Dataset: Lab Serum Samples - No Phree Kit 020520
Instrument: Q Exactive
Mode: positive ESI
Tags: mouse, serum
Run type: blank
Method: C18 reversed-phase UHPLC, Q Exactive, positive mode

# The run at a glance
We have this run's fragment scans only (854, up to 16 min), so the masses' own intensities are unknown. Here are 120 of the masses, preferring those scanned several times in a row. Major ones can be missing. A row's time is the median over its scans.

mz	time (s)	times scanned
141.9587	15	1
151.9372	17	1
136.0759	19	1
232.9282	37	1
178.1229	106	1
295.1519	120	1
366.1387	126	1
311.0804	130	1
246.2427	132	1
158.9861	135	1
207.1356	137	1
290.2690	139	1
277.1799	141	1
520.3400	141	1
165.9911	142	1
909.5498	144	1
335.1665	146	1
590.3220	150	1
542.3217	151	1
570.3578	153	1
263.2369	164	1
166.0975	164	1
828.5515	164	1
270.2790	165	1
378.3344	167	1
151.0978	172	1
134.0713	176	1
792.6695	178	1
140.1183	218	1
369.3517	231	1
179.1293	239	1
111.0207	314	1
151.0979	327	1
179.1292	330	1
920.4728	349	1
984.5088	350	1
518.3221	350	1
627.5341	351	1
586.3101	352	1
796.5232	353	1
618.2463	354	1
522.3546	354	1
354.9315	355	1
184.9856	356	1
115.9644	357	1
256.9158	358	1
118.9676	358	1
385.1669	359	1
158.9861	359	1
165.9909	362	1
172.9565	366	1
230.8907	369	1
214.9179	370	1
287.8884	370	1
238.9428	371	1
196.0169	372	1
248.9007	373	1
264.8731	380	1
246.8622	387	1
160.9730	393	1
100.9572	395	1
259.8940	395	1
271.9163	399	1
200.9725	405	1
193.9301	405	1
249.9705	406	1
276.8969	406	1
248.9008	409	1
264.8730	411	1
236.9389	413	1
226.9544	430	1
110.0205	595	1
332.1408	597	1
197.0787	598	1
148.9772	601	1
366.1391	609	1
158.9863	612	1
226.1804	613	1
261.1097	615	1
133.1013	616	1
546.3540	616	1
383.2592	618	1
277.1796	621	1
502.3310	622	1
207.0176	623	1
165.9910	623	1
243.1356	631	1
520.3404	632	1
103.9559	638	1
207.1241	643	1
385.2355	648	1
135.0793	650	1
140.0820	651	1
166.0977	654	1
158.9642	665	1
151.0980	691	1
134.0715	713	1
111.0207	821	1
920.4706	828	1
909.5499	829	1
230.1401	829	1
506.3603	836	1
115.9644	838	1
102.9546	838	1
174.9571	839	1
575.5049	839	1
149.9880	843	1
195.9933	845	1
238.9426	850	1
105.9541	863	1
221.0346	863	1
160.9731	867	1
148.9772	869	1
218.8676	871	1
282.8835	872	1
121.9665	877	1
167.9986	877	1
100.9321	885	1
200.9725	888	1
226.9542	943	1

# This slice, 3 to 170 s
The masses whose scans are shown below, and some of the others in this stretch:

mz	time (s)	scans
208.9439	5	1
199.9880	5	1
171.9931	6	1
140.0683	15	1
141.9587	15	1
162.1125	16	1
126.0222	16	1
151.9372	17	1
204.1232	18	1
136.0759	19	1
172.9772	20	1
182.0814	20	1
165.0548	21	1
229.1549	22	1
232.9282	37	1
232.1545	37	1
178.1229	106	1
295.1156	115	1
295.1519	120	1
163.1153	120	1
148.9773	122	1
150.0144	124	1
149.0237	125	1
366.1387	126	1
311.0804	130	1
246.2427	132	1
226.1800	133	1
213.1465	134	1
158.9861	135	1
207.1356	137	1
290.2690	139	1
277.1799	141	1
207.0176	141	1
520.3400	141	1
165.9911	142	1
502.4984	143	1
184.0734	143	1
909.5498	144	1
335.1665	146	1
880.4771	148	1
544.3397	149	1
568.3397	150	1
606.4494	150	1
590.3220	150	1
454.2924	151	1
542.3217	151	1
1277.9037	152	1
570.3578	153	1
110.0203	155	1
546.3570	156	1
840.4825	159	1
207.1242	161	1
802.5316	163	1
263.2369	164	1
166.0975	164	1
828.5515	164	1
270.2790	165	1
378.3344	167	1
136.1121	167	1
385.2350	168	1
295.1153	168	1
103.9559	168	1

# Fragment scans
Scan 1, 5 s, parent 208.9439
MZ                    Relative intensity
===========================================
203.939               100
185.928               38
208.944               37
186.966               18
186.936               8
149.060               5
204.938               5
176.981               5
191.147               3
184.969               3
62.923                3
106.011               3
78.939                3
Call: Likely inorganic or metal-containing ion.

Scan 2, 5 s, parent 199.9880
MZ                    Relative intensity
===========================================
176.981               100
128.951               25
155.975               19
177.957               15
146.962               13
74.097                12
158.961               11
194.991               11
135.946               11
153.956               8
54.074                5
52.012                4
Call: Likely inorganic or metal-containing ion.

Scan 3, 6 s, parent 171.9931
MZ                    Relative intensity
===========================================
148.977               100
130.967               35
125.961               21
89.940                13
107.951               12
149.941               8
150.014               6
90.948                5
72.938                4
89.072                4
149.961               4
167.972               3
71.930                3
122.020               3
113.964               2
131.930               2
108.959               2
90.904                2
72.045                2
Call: Likely inorganic or metal-containing ion.

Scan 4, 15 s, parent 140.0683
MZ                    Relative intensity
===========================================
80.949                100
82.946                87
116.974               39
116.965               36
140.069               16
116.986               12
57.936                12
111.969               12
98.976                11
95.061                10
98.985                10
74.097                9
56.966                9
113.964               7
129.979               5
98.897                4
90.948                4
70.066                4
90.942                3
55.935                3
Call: Low-mass fragments fit 95.061 C5H7N2+.

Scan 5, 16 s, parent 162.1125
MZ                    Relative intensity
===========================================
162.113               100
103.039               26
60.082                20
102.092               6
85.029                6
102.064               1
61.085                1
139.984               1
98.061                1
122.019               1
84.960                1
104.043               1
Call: Ion formula C7H16NO3+; adduct and structure open.

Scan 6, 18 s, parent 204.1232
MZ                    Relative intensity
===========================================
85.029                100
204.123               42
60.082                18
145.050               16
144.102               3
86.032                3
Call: Level 2: Acetylcarnitine | C9H18NO4 | [M]+ | CC(=O)OC(CC(=O)O)C[N+](C)(C)C Shorthand CAR 2:0. Belongs to Lipids and lipid-like molecules > Fatty Acyls.

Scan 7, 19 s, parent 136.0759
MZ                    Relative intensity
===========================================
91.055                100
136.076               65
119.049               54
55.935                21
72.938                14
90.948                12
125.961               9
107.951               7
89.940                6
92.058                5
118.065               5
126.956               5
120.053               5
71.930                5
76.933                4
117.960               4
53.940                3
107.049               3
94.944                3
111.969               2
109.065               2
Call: Ion formula C8H10NO+; adduct and structure open. May be an in-source fragment.

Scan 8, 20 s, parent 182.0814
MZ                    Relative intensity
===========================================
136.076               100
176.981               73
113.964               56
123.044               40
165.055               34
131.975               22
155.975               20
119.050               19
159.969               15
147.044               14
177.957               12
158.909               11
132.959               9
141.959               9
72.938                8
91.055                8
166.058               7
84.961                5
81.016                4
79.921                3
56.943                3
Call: Precursor loses NH3 to 165.055, H2O + NH3 to 147.044, CH2O2 to 136.076. Tyrosine, NC(Cc1ccc(O)cc1)C(=O)O; C9H11NO3, [M+H]+. No standard was run. Much of the strong signal is not assigned to this ion.

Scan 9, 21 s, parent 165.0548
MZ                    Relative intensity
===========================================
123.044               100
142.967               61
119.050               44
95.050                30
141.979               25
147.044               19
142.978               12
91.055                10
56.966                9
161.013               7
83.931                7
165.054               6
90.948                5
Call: Elutes with scan 8, and the two masses fit one molecule, C9H11NO3, as [M+H]+ there and [M+H-NH3]+ here. That would make the ion C9H9O3+.

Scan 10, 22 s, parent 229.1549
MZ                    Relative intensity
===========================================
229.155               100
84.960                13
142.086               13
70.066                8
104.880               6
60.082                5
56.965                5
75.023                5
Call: Ion formula probably C11H21N2O3+. This spectrum alone may not be enough to confirm it.

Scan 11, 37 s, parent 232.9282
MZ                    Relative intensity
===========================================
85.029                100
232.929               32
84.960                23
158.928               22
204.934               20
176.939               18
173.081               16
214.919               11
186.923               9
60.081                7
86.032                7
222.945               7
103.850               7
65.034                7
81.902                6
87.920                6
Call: Likely inorganic or metal-containing ion.

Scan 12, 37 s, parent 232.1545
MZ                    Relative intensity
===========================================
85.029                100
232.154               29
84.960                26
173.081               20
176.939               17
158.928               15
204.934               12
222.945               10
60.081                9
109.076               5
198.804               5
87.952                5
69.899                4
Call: [M+H]+ of CAR 4:0, C11H21NO4 (rule-based lipid annotation).

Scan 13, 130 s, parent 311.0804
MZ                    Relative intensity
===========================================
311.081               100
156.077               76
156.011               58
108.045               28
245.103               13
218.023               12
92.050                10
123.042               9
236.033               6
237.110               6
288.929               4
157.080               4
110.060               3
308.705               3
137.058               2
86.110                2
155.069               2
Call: Sulfadimethoxine, C12H14N4O4S, [M+H]+, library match (level 2). SMILES COc1cc(NS(=O)(=O)c2ccc(N)cc2)nc(OC)n1 Alternative with the same formula: Sulfadoxine (COc1ncnc(NS(=O)(=O)c2ccc(N)cc2)c1OC).

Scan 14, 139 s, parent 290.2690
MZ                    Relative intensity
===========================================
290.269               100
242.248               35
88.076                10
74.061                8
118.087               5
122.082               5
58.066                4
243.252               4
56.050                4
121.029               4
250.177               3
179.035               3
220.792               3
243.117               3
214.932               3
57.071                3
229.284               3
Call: Ion formula C16H36NO3+; adduct and structure open. Likely class: Organonitrogen compounds.
Possible structures for C16H35NO3 [M+H]+ (probability):
52% N,N-bis(2-hydroxyethyl)dodecan-1-amine oxide, CCCCCCCCCCCC[N+]([O-])(CCO)CCO
48% something else

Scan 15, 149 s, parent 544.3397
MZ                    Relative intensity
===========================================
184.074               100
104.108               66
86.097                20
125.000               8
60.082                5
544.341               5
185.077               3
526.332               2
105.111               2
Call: Level 3: LPC 20:4 | C28H50NO7P | [M+H]+.

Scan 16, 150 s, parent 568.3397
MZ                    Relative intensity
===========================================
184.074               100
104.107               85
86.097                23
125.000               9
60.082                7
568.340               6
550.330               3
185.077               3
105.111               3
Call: Level 3: LPC 22:6 | C30H50NO7P | [M+H]+. The chain is known only by its carbons and double bonds.

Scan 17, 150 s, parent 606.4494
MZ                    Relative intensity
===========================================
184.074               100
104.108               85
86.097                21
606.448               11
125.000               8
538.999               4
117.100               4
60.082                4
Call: lysophosphatidylcholine; LPC 24:1; C32H64NO7P; [M+H]+. Double-bond position and branching are not determined.

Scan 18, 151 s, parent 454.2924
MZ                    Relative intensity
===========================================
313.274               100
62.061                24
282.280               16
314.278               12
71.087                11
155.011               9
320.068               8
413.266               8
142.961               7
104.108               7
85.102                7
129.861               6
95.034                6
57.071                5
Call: Level 3: LPE 16:0 | C21H44NO7P | [M+H]+.

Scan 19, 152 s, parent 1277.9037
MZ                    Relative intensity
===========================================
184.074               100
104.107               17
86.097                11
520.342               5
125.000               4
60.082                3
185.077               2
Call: Low-mass fragments fit 104.107 C5H14NO+, 86.097 C5H12N+. Possible markers: 104.107 (choline).

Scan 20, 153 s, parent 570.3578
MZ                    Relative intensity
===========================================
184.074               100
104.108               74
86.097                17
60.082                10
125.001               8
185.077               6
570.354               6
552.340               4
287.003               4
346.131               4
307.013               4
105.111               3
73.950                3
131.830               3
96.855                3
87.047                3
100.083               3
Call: Lipid: LPC 22:5 (C30H52NO7P, [M+H]+). Double-bond position and branching are not determined.

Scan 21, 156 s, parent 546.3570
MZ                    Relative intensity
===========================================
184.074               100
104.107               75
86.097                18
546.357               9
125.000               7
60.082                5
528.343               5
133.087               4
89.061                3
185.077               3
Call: [M+H]+ of LPC 20:3, C28H52NO7P (rule-based lipid annotation). The chain is known only by its carbons and double bonds.

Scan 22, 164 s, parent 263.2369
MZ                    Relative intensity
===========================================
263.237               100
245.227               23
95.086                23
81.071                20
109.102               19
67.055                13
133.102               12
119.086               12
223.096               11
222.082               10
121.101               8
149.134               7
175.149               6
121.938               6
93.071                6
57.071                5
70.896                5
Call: Ion formula C18H31O+; adduct and structure open.

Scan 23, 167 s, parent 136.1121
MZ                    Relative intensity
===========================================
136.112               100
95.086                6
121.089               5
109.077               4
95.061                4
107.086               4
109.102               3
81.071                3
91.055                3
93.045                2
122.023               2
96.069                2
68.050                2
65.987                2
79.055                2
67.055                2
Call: Ion formula C9H14N+; adduct and structure open.

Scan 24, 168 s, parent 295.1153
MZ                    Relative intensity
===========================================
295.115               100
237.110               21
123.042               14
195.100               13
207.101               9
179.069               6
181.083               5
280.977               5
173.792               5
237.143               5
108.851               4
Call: Ion formula C13H20NaO6+; adduct and structure open.

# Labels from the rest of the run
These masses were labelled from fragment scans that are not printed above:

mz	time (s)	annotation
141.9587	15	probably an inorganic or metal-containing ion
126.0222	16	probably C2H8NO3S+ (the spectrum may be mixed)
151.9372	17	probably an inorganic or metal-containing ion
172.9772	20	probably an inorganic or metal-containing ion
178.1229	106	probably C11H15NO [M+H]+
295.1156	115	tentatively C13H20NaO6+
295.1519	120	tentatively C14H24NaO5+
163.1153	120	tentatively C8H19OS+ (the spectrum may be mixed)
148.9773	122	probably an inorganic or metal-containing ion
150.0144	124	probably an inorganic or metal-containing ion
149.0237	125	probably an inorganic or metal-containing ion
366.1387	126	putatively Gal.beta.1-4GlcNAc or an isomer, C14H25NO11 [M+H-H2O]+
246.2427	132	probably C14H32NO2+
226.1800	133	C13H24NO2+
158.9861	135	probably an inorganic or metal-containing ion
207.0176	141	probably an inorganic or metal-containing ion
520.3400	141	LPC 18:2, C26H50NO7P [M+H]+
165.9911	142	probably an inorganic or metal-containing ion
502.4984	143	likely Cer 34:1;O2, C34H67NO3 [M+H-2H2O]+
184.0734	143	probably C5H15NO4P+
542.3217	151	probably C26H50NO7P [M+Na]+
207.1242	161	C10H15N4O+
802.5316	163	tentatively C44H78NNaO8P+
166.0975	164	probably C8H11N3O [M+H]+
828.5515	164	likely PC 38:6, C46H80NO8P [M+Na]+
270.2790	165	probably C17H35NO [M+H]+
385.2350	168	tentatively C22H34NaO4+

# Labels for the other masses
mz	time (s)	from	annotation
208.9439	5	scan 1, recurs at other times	probably an inorganic or metal-containing ion (perhaps background, or a peak's tail)
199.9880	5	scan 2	probably an inorganic or metal-containing ion
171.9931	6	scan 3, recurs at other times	probably an inorganic or metal-containing ion (perhaps background, or a peak's tail)
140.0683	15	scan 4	unlabelled
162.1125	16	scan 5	C7H16NO3+
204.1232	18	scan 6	putatively Acetylcarnitine, C9H18NO4 [M]+
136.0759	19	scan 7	C8H10NO+
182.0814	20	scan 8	likely Tyrosine, C9H11NO3 [M+H]+ (the spectrum may be mixed)
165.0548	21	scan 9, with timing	probably [M+H-NH3]+ of the molecule that gives 182.0814 (likely Tyrosine)
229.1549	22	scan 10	tentatively C11H21N2O3+
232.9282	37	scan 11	probably an inorganic or metal-containing ion
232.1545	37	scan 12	CAR 4:0, C11H21NO4 [M+H]+
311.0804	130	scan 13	putatively Sulfadimethoxine or an isomer, C12H14N4O4S [M+H]+, often an added standard
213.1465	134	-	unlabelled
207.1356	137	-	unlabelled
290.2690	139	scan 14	C16H36NO3+
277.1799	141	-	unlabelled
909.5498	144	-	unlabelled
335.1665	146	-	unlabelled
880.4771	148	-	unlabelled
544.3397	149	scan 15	LPC 20:4, C28H50NO7P [M+H]+
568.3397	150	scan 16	LPC 22:6, C30H50NO7P [M+H]+
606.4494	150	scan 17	LPC 24:1, C32H64NO7P [M+H]+
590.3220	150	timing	probably [M+Na]+ of the molecule that gives 568.3397 (LPC 22:6)
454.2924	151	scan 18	LPE 16:0, C21H44NO7P [M+H]+
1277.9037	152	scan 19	unlabelled
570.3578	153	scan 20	LPC 22:5, C30H52NO7P [M+H]+
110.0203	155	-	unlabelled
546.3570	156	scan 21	LPC 20:3, C28H52NO7P [M+H]+
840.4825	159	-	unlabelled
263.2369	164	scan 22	C18H31O+
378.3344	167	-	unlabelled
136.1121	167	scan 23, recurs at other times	C9H14N+ (perhaps background, or a peak's tail)
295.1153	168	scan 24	C13H20NaO6+
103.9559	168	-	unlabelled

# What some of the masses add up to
- At 20 s, 2 masses probably come from one molecule, likely Tyrosine (C9H11NO3): 182.0814 [M+H]+ and 165.0548 [M+H-NH3]+.
- At 150 s, 2 masses probably come from one molecule, LPC 22:6 (C30H50NO7P): 568.3397 [M+H]+ and 590.3220 [M+Na]+.